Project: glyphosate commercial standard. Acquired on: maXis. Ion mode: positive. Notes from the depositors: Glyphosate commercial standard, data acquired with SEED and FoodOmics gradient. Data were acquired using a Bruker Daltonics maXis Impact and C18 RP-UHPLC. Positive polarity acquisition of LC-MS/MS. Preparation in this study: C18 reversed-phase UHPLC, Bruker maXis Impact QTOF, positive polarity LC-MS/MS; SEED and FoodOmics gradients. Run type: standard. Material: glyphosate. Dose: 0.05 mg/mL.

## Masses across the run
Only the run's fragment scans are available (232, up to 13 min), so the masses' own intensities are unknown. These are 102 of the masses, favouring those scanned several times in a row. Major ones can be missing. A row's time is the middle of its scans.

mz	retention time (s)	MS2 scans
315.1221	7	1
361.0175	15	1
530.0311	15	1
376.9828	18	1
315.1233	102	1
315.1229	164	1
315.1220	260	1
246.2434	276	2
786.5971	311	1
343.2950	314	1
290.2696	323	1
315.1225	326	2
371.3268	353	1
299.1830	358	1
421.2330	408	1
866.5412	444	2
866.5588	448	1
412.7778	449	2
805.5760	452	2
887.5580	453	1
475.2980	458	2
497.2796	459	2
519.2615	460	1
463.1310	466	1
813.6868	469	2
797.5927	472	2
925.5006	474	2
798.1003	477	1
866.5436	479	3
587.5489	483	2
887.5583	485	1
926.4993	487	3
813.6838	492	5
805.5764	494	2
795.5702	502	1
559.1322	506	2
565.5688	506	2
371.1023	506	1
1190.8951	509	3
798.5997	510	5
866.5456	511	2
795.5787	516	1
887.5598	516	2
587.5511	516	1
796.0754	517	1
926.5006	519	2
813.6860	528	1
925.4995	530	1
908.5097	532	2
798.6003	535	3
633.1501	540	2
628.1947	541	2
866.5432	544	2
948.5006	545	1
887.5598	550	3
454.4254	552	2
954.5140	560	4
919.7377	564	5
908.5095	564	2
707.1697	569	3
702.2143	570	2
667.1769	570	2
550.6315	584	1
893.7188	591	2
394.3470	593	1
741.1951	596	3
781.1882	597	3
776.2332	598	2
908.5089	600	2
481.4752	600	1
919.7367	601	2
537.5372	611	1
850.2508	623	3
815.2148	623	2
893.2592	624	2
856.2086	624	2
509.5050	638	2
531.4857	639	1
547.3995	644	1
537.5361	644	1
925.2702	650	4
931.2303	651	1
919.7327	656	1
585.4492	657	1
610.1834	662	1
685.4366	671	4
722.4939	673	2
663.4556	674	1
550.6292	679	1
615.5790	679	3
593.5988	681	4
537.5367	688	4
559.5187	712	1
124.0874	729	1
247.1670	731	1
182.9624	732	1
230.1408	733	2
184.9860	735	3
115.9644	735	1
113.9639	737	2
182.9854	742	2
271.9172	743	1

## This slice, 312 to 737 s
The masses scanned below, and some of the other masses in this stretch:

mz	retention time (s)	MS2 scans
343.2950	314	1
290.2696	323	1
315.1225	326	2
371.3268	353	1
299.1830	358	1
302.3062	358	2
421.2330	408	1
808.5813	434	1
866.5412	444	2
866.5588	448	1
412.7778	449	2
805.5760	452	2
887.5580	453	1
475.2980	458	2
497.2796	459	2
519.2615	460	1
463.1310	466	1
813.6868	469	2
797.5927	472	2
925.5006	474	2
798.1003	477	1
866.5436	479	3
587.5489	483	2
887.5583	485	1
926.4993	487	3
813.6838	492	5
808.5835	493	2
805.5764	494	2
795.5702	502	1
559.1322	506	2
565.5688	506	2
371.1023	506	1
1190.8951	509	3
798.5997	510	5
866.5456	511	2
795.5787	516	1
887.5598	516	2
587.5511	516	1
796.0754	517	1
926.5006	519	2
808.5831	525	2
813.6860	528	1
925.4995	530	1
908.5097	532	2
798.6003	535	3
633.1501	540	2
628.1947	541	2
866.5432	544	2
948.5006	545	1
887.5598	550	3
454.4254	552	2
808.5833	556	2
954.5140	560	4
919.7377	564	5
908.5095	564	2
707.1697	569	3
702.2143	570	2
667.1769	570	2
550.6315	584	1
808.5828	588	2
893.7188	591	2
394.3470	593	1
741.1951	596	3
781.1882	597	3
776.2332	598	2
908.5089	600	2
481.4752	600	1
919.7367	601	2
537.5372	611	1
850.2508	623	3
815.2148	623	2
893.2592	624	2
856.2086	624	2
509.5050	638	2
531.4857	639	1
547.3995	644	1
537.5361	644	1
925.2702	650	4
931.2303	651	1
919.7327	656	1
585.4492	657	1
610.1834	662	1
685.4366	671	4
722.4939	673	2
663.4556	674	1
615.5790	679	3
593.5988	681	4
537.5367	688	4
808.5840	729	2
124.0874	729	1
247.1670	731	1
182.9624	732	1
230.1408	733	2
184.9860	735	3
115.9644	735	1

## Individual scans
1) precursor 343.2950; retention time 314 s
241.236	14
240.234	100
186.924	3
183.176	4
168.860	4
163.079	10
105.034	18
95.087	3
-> Ranked ion formulas (unconfirmed): C19H39N2O3+, score 0.46. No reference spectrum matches.

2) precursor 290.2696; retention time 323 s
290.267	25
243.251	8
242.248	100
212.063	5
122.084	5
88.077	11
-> Ranked ion formulas (unconfirmed): C16H36NO3+, score 0.20. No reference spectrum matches.

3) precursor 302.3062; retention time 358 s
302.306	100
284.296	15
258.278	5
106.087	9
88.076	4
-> The ion is C18H40NO2+.
Peaks:
- m/z 284.296 C18H38NO+ (H2O lost)
- m/z 302.306 C18H40NO2+ (precursor)

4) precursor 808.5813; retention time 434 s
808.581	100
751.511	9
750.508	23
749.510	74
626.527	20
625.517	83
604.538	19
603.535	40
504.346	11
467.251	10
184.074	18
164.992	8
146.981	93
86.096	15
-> Ion C44H84NNaO8P+, likely [M+Na]+ of C44H84NO8P; structure open. Likely class: Glycerophospholipids.
Peaks:
- m/z 86.096 C5H12N+
- m/z 146.981 C2H5NaO4P+
- m/z 164.992 C2H7NaO5P+
- m/z 504.346 C26H51NO6P+
- m/z 749.510 C41H75NaO8P+ (C3H9N lost)
- m/z 750.508 C40H74NNaO8P+ (C4H10 lost)
- m/z 808.581 C44H84NNaO8P+ (precursor)

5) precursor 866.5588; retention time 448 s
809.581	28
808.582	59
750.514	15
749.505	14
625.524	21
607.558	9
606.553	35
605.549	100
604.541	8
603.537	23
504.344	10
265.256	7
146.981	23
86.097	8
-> Formula: undetermined. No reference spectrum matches.

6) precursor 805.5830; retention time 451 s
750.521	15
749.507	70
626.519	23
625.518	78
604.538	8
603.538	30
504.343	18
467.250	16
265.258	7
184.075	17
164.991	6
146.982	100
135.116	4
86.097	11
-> Mass differences fit C6H12O6 to 625.518. Formula: undetermined. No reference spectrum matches.

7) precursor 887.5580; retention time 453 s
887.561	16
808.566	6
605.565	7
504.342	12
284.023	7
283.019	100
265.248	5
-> Ion C45H85NaO13P+, likely [M+Na]+ of C45H85O13P; structure open. Likely class: Glycerophospholipids.
Peaks:
- m/z 283.019 C6H13NaO9P+
- m/z 504.342 C28H49NaO6+•
- m/z 887.561 C45H85NaO13P+ (precursor)

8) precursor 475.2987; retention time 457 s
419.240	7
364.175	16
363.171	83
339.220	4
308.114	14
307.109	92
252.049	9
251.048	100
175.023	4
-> Ion C28H44O4P+, likely [M+H]+ of C28H43O4P; structure open. Likely class: Organic phosphoric acids and derivatives.
Peaks:
- m/z 251.048 C12H12O4P+
- m/z 307.109 C16H20O4P+
- m/z 363.171 C20H28O4P+

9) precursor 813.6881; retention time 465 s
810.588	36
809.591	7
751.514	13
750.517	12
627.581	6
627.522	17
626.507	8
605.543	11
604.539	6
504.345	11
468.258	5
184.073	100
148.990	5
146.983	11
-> Ion C47H94N2O6P+, likely [M+H]+ of C47H93N2O6P; structure open.
Peaks:
- m/z 146.983 C4H4O4P+
- m/z 184.073 C5H15NO4P+
- m/z 504.345 C26H51NO6P+
- m/z 627.522 C36H72N2O4P+

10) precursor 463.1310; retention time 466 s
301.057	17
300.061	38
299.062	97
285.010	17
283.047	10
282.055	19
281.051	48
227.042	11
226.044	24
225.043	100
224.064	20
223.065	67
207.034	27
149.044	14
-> Formula: undetermined. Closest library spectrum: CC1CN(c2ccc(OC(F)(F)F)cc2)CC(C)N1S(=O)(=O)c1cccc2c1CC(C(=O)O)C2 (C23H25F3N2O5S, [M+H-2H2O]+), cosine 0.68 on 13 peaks; too weak to name it.

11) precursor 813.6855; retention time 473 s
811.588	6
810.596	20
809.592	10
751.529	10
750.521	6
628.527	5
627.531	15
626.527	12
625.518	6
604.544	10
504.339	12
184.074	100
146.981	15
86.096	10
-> Ion C47H94N2O6P+, likely [M+H]+ of C47H93N2O6P; structure open.
Peaks:
- m/z 86.096 C5H12N+
- m/z 184.074 C5H15NO4P+
- m/z 604.544 C35H75NO4P+
- m/z 626.527 C37H73NO4P+

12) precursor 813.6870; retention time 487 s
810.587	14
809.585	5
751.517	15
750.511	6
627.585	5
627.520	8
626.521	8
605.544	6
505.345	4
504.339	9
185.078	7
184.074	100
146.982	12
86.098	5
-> Ion C47H94N2O6P+, likely [M+H]+ of C47H93N2O6P; structure open.
Peaks:
- m/z 184.074 C5H15NO4P+
- m/z 627.520 C36H72N2O4P+
- m/z 627.585 C39H80O3P+

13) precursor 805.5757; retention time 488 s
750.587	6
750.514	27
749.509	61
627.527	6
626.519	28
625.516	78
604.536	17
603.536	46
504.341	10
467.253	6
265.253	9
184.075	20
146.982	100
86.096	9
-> Formula: undetermined. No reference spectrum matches.

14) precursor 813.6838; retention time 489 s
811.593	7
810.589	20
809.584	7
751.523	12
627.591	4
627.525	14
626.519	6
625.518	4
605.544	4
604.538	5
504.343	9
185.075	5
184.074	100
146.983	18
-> Ion C47H94N2O6P+, likely [M+H]+ of C47H93N2O6P; structure open. Likely class: Sphingolipids.
Peaks:
- m/z 184.074 C5H15NO4P+
- m/z 627.525 C36H72N2O4P+

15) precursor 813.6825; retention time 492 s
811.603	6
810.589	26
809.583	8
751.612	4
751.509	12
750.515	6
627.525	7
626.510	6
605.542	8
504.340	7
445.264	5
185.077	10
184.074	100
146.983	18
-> Ion C47H94N2O6P+, likely [M+H]+ of C47H93N2O6P; structure open.
Peaks:
- m/z 184.074 C5H15NO4P+
- m/z 627.525 C36H72N2O4P+
- m/z 751.612 C44H84N2O5P+

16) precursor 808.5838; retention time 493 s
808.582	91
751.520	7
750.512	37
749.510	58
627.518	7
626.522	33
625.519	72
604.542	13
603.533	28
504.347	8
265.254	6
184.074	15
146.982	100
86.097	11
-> The ion is C44H84NNaO8P+.
Peaks:
- m/z 86.097 C5H12N+
- m/z 146.982 C2H5NaO4P+
- m/z 265.254 C18H33O+
- m/z 504.347 C26H51NO6P+
- m/z 749.510 C41H75NaO8P+ (C3H9N lost)
- m/z 808.582 C44H84NNaO8P+ (precursor)

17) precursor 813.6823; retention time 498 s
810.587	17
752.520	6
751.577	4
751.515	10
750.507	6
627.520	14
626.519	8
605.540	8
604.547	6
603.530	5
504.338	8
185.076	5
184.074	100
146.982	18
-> [M+H]+ of SM 42:2;O2, C47H93N2O6P.
Peaks:
- m/z 184.074 C5H15NO4P+
- m/z 627.520 C36H72N2O4P+

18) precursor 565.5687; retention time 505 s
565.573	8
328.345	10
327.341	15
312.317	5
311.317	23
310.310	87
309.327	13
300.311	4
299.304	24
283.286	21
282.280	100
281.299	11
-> Ion C36H73N2O2+, likely [M+H]+ of C36H72N2O2; structure open.
Peaks:
- m/z 282.280 C18H36NO+
- m/z 309.327 C20H41N2+
- m/z 310.310 C20H40NO+
- m/z 565.573 C36H73N2O2+ (precursor)
Candidates for C36H72N2O2 [M+H]+, with the chance of each:
- N-[2-(hexadecanoylamino)ethyl]octadecanamide, CCCCCCCCCCCCCCCCCC(=O)NCCNC(=O)CCCCCCCCCCCCCCC (0.61)
- other (0.39)

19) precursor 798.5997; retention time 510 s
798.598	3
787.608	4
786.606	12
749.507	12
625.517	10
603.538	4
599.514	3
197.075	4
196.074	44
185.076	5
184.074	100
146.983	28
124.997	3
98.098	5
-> Ion C45H85NO8P+, likely [M+H]+ of C45H84NO8P; structure open.
Peaks:
- m/z 184.074 C5H15NO4P+
- m/z 196.074 C6H15NO4P+
- m/z 625.517 C34H74O7P+
- m/z 798.598 C45H85NO8P+ (precursor)

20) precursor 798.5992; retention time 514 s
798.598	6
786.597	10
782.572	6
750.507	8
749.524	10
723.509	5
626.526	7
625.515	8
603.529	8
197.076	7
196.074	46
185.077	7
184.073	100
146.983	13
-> Ion C45H85NO8P+, likely [M+H]+ of C45H84NO8P; structure open.
Peaks:
- m/z 184.073 C5H15NO4P+
- m/z 196.074 C6H15NO4P+
- m/z 625.515 C34H74O7P+
- m/z 626.526 C37H73NO4P+
- m/z 782.572 C44H81NO8P+ (CH4 lost)
- m/z 798.598 C45H85NO8P+ (precursor)

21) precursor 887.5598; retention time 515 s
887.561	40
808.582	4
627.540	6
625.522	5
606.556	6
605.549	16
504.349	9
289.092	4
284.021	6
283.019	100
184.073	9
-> Ion C45H85NaO13P+, likely [M+Na]+ of C45H85O13P; structure open.
Peaks:
- m/z 283.019 C6H13NaO9P+
- m/z 289.092 C12H17O8+
- m/z 887.561 C45H85NaO13P+ (precursor)

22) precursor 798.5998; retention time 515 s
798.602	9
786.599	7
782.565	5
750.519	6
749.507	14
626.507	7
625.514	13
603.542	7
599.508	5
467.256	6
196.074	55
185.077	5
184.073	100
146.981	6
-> Ion C45H85NO8P+, likely [M+H]+ of C45H84NO8P; structure open.
Peaks:
- m/z 184.073 C5H15NO4P+
- m/z 196.074 C6H15NO4P+
- m/z 625.514 C34H74O7P+
- m/z 798.602 C45H85NO8P+ (precursor)

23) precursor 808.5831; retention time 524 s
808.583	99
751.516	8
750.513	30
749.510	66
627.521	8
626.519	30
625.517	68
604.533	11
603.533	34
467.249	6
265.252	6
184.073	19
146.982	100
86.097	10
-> The ion is C44H84NNaO8P+. Likely class: Glycerophospholipids.
Peaks:
- m/z 86.097 C5H12N+
- m/z 146.982 C2H5NaO4P+
- m/z 749.510 C41H75NaO8P+ (C3H9N lost)
- m/z 808.583 C44H84NNaO8P+ (precursor)

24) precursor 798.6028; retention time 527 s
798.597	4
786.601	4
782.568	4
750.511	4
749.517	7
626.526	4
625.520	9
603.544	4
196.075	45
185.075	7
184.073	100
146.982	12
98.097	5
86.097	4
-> Ion C45H85NO8P+, likely [M+H]+ of C45H84NO8P; structure open.
Peaks:
- m/z 98.097 C6H12N+
- m/z 184.073 C5H15NO4P+
- m/z 782.568 C44H81NO8P+ (CH4 lost)
- m/z 798.597 C45H85NO8P+ (precursor)

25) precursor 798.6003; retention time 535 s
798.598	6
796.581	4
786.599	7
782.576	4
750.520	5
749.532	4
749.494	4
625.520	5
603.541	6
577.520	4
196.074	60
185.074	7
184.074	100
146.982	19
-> Ion C45H85NO8P+, likely [M+H]+ of C45H84NO8P; structure open.
Peaks:
- m/z 184.074 C5H15NO4P+
- m/z 196.074 C6H15NO4P+
- m/z 577.520 C37H69O4+
- m/z 798.598 C45H85NO8P+ (precursor)

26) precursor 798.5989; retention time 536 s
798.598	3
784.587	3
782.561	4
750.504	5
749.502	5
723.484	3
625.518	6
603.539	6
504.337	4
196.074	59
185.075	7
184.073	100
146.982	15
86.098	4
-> Ion C45H85NO8P+, likely [M+H]+ of C45H84NO8P; structure open.
Peaks:
- m/z 184.073 C5H15NO4P+
- m/z 196.074 C6H15NO4P+
- m/z 625.518 C34H74O7P+
- m/z 798.598 C45H85NO8P+ (precursor)

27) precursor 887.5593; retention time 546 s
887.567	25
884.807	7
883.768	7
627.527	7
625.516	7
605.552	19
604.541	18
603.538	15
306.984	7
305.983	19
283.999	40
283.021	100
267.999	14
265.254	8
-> Ion formula probably C45H85NaO13P+.
Peaks:
- m/z 603.538 C39H71O4+
- m/z 605.552 C39H73O4+

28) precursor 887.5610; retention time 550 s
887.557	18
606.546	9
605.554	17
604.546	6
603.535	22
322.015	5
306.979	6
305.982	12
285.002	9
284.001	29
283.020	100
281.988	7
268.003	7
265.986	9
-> Ion C45H85NaO13P+, likely [M+Na]+ of C45H85O13P; structure open.
Peaks:
- m/z 283.020 C6H13NaO9P+
- m/z 887.557 C45H85NaO13P+ (precursor)

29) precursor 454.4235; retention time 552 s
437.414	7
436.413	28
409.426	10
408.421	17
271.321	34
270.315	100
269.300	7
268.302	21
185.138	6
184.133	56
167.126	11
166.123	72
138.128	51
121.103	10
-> [M+H]+ of C28H55NO3; a weak lead is 10-(octadecylamino)-10-oxodecanoic acid, CCCCCCCCCCCCCCCCCCNC(=O)CCCCCCCCC(=O)O or something close to it.
Peaks:
- m/z 138.128 C9H16N+
- m/z 166.123 C10H16NO+
- m/z 184.133 C10H18NO2+
- m/z 270.315 C18H40N+
- m/z 408.421 C27H54NO+ (CH2O2 lost)
- m/z 436.413 C28H54NO2+ (H2O lost)

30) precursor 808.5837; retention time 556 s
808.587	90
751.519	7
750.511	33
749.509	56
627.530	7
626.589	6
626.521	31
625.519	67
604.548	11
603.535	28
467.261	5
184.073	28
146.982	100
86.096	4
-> The ion is C44H84NNaO8P+.
Peaks:
- m/z 86.096 C5H12N+
- m/z 146.982 C2H5NaO4P+
- m/z 604.548 C42H70NO+
- m/z 626.589 C42H76NO2+
- m/z 627.530 C39H72NaO4+
- m/z 749.509 C41H75NaO8P+ (C3H9N lost)
- m/z 808.587 C44H84NNaO8P+ (precursor)

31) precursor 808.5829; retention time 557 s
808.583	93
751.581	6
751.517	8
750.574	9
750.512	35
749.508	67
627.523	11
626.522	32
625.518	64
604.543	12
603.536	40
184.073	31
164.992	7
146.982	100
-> The ion is C44H84NNaO8P+.
Peaks:
- m/z 146.982 C2H5NaO4P+
- m/z 164.992 C2H7NaO5P+
- m/z 603.536 C39H71O4+
- m/z 749.508 C41H75NaO8P+ (C3H9N lost)
- m/z 808.583 C44H84NNaO8P+ (precursor)

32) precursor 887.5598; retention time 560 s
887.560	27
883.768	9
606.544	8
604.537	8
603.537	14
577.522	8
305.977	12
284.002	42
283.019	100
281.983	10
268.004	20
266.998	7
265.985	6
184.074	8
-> Ion formula probably C45H85NaO13P+.
Peaks:
- m/z 283.019 C6H13NaO9P+
- m/z 577.522 C37H69O4+
- m/z 603.537 C39H71O4+
- m/z 887.560 C45H85NaO13P+ (precursor)

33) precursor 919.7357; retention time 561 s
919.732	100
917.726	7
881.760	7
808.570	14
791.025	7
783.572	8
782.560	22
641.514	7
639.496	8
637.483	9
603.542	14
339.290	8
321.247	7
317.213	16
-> Ion formula probably C57H100NaO7+. The call may need more than this one scan.

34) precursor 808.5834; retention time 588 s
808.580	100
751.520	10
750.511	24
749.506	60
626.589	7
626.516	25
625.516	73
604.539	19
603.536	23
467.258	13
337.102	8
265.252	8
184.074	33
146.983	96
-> The ion is C44H84NNaO8P+. Likely class: Glycerophospholipids.
Peaks:
- m/z 146.983 C2H5NaO4P+
- m/z 603.536 C39H71O4+
- m/z 626.589 C42H76NO2+
- m/z 749.506 C41H75NaO8P+ (C3H9N lost)
- m/z 808.580 C44H84NNaO8P+ (precursor)

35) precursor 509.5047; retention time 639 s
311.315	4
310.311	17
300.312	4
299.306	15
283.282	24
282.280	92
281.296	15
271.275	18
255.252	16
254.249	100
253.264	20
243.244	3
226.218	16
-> [M+H]+ of C32H64N2O2; a weak lead is N-[2-(tetradecanoylamino)ethyl]hexadecanamide, CCCCCCCCCCCCCCCC(=O)NCCNC(=O)CCCCCCCCCCCCC or something close to it.
Peaks:
- m/z 253.264 C16H33N2+
- m/z 254.249 C16H32NO+
- m/z 271.275 C16H35N2O+
- m/z 281.296 C18H37N2+
- m/z 282.280 C18H36NO+
- m/z 299.306 C18H39N2O+
- m/z 310.311 C20H40NO+

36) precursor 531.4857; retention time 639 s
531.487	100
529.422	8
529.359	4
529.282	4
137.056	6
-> Elutes with scan 35, and together they fit one molecule, C32H64N2O2, as [M+H]+ there and [M+Na]+ here. The ion is then C32H64N2NaO2+.

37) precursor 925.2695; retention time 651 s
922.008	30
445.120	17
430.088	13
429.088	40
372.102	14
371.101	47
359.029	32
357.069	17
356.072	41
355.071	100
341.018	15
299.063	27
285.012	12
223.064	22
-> Likely siloxane background ion.

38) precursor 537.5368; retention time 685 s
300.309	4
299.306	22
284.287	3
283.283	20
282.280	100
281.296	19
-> Ion C34H69N2O2+, likely [M+H]+ of C34H68N2O2; structure open.
Peaks:
- m/z 281.296 C18H37N2+
- m/z 282.280 C18H36NO+
- m/z 299.306 C18H39N2O+
Candidates for C34H68N2O2 [M+H]+, with the chance of each:
- N-[2-(hexadecanoylamino)ethyl]hexadecanamide, CCCCCCCCCCCCCCCC(=O)NCCNC(=O)CCCCCCCCCCCCCCC (0.59)
- other (0.41)

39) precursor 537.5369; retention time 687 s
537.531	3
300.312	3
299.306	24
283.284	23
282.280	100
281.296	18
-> Ion C34H69N2O2+, likely [M+H]+ of C34H68N2O2; structure open. Likely class: Fatty Acyls.
Peaks:
- m/z 281.296 C18H37N2+
- m/z 282.280 C18H36NO+
- m/z 299.306 C18H39N2O+
- m/z 537.531 C34H69N2O2+ (precursor)
Candidates for C34H68N2O2 [M+H]+, with the chance of each:
- N-[2-(hexadecanoylamino)ethyl]hexadecanamide, CCCCCCCCCCCCCCCC(=O)NCCNC(=O)CCCCCCCCCCCCCCC (0.59)
- other (0.41)

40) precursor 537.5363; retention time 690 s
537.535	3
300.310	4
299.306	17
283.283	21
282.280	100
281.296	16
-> Ion C34H69N2O2+, likely [M+H]+ of C34H68N2O2; structure open. Likely class: Fatty Acyls.
Peaks:
- m/z 281.296 C18H37N2+
- m/z 282.280 C18H36NO+
- m/z 299.306 C18H39N2O+
- m/z 537.535 C34H69N2O2+ (precursor)
Candidates for C34H68N2O2 [M+H]+, with the chance of each:
- N-[2-(hexadecanoylamino)ethyl]hexadecanamide, CCCCCCCCCCCCCCCC(=O)NCCNC(=O)CCCCCCCCCCCCCCC (0.59)
- other (0.41)

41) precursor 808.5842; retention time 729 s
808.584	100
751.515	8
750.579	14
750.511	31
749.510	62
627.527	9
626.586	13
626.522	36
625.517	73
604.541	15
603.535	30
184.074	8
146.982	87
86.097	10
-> The ion is C44H84NNaO8P+.
Peaks:
- m/z 86.097 C5H12N+
- m/z 146.982 C2H5NaO4P+
- m/z 749.510 C41H75NaO8P+ (C3H9N lost)
- m/z 808.584 C44H84NNaO8P+ (precursor)

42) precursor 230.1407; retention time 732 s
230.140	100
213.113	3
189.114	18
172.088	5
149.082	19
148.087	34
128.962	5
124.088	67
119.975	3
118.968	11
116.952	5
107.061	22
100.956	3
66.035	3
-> The ion is C12H16N5+.
Peaks:
- m/z 66.035 C4H4N+
- m/z 107.061 C6H7N2+
- m/z 124.088 C6H10N3+
- m/z 148.087 C8H10N3+ (C4H6N2 lost)
- m/z 149.082 C7H9N4+ (C5H7N lost)
- m/z 172.088 C10H10N3+ (C2H6N2 lost)
- m/z 189.114 C10H13N4+ (C2H3N lost)
- m/z 213.113 C12H13N4+ (NH3 lost)
- m/z 230.140 C12H16N5+ (precursor)

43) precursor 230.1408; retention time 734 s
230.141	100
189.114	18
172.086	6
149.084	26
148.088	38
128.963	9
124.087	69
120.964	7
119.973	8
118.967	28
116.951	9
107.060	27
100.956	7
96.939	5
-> Ion formula probably C12H16N5+. This scan alone may not settle the call.
Peaks:
- m/z 107.060 C6H7N2+
- m/z 124.087 C6H10N3+
- m/z 148.088 C8H10N3+ (C4H6N2 lost)
- m/z 189.114 C10H13N4+ (C2H3N lost)
- m/z 230.141 C12H16N5+ (precursor)

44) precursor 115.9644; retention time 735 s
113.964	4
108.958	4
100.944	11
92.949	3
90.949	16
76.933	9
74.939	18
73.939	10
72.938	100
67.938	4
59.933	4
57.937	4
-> Likely inorganic or metal-containing ion.

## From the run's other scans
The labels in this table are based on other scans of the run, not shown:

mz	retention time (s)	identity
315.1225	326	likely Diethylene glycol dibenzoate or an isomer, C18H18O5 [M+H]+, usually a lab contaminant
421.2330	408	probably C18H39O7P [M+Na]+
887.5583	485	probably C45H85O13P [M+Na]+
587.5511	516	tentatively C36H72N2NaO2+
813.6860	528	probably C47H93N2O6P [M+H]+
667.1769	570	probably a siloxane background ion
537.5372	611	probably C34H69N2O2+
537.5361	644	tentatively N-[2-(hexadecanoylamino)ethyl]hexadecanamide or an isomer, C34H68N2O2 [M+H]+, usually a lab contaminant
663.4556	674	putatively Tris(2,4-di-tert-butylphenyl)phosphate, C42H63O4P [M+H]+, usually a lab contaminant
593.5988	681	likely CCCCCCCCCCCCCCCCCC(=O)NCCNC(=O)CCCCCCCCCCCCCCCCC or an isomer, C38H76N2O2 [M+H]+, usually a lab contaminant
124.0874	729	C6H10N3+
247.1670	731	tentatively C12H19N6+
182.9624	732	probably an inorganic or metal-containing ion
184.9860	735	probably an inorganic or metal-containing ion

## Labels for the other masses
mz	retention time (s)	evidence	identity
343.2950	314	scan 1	no label
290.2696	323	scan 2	no label
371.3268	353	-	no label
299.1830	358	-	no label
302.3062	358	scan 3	C18H40NO2+
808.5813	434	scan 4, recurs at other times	probably C44H84NO8P [M+Na]+ (perhaps background, or a peak's tail)
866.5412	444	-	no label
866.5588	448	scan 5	no label
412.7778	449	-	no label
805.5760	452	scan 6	no label
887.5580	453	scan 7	probably C45H85O13P [M+Na]+
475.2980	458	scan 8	probably C28H43O4P [M+H]+
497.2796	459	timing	probably [M+Na]+ of the molecule that gives 475.2980 (C28H43O4P)
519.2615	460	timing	probably [M+2Na-H]+ of the molecule that gives 475.2980 (C28H43O4P)
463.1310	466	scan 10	no label
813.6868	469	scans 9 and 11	probably C47H93N2O6P [M+H]+
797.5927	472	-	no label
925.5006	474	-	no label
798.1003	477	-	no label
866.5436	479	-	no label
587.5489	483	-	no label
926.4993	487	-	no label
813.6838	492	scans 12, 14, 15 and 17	SM 42:2;O2, C47H93N2O6P [M+H]+
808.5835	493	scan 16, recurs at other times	C44H84NNaO8P+ (perhaps background, or a peak's tail)
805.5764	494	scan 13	no label
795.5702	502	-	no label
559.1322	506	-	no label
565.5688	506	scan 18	probably C36H72N2O2 [M+H]+
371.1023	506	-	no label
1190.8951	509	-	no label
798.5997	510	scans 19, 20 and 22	probably C45H84NO8P [M+H]+
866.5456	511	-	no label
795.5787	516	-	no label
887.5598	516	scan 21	probably C45H85O13P [M+Na]+
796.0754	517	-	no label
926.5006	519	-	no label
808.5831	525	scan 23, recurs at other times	C44H84NNaO8P+ (perhaps background, or a peak's tail)
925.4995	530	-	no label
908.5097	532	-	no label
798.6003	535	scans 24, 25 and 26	probably C45H84NO8P [M+H]+
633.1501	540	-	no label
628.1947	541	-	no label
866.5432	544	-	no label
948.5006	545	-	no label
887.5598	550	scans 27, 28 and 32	probably C45H85O13P [M+Na]+
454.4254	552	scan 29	tentatively 10-(octadecylamino)-10-oxodecanoic acid or an isomer, C28H55NO3 [M+H]+, usually a lab contaminant
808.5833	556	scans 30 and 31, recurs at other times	C44H84NNaO8P+ (perhaps background, or a peak's tail)
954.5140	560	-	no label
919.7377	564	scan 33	tentatively C57H100NaO7+
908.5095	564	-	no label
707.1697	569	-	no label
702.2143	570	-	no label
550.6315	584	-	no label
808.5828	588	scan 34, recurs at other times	C44H84NNaO8P+ (perhaps background, or a peak's tail)
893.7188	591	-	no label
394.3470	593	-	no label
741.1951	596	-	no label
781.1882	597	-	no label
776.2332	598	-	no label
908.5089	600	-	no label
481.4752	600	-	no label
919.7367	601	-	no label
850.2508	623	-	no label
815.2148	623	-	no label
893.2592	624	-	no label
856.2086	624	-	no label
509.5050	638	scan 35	tentatively N-[2-(tetradecanoylamino)ethyl]hexadecanamide or an isomer, C32H64N2O2 [M+H]+, usually a lab contaminant
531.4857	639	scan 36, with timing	probably [M+Na]+ of the molecule that gives 509.5050 (C32H64N2O2), usually a lab contaminant
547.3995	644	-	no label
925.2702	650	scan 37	probably a siloxane background ion
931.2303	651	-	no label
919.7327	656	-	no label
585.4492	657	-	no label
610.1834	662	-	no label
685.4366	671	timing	probably [M+Na]+ of the molecule that gives 663.4556 (putatively Tris(2,4-di-tert-butylphenyl)phosphate), usually a lab contaminant
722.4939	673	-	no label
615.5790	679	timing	probably [M+Na]+ of the molecule that gives 593.5988 (C38H76N2O2), usually a lab contaminant
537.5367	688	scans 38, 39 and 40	probably C34H68N2O2 [M+H]+
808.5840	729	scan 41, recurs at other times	C44H84NNaO8P+ (perhaps background, or a peak's tail)
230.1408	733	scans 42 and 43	C12H16N5+
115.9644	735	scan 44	probably an inorganic or metal-containing ion

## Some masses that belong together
- At 458 s, 3 masses probably come from one molecule, C28H43O4P: 475.2980 [M+H]+, 497.2796 [M+Na]+ and 519.2615 [M+2Na-H]+.
- At 638 s, 2 masses probably come from one molecule, tentatively N-[2-(tetradecanoylamino)ethyl]hexadecanamide or an isomer (C32H64N2O2), usually a lab contaminant: 509.5050 [M+H]+ and 531.4857 [M+Na]+.
- At 674 s, 2 masses probably come from one molecule, putatively Tris(2,4-di-tert-butylphenyl)phosphate (C42H63O4P), usually a lab contaminant: 663.4556 [M+H]+ and 685.4366 [M+Na]+.
- At 681 s, 2 masses probably come from one molecule, likely CCCCCCCCCCCCCCCCCC(=O)NCCNC(=O)CCCCCCCCCCCCCCCCC or an isomer (C38H76N2O2), usually a lab contaminant: 593.5988 [M+H]+ and 615.5790 [M+Na]+.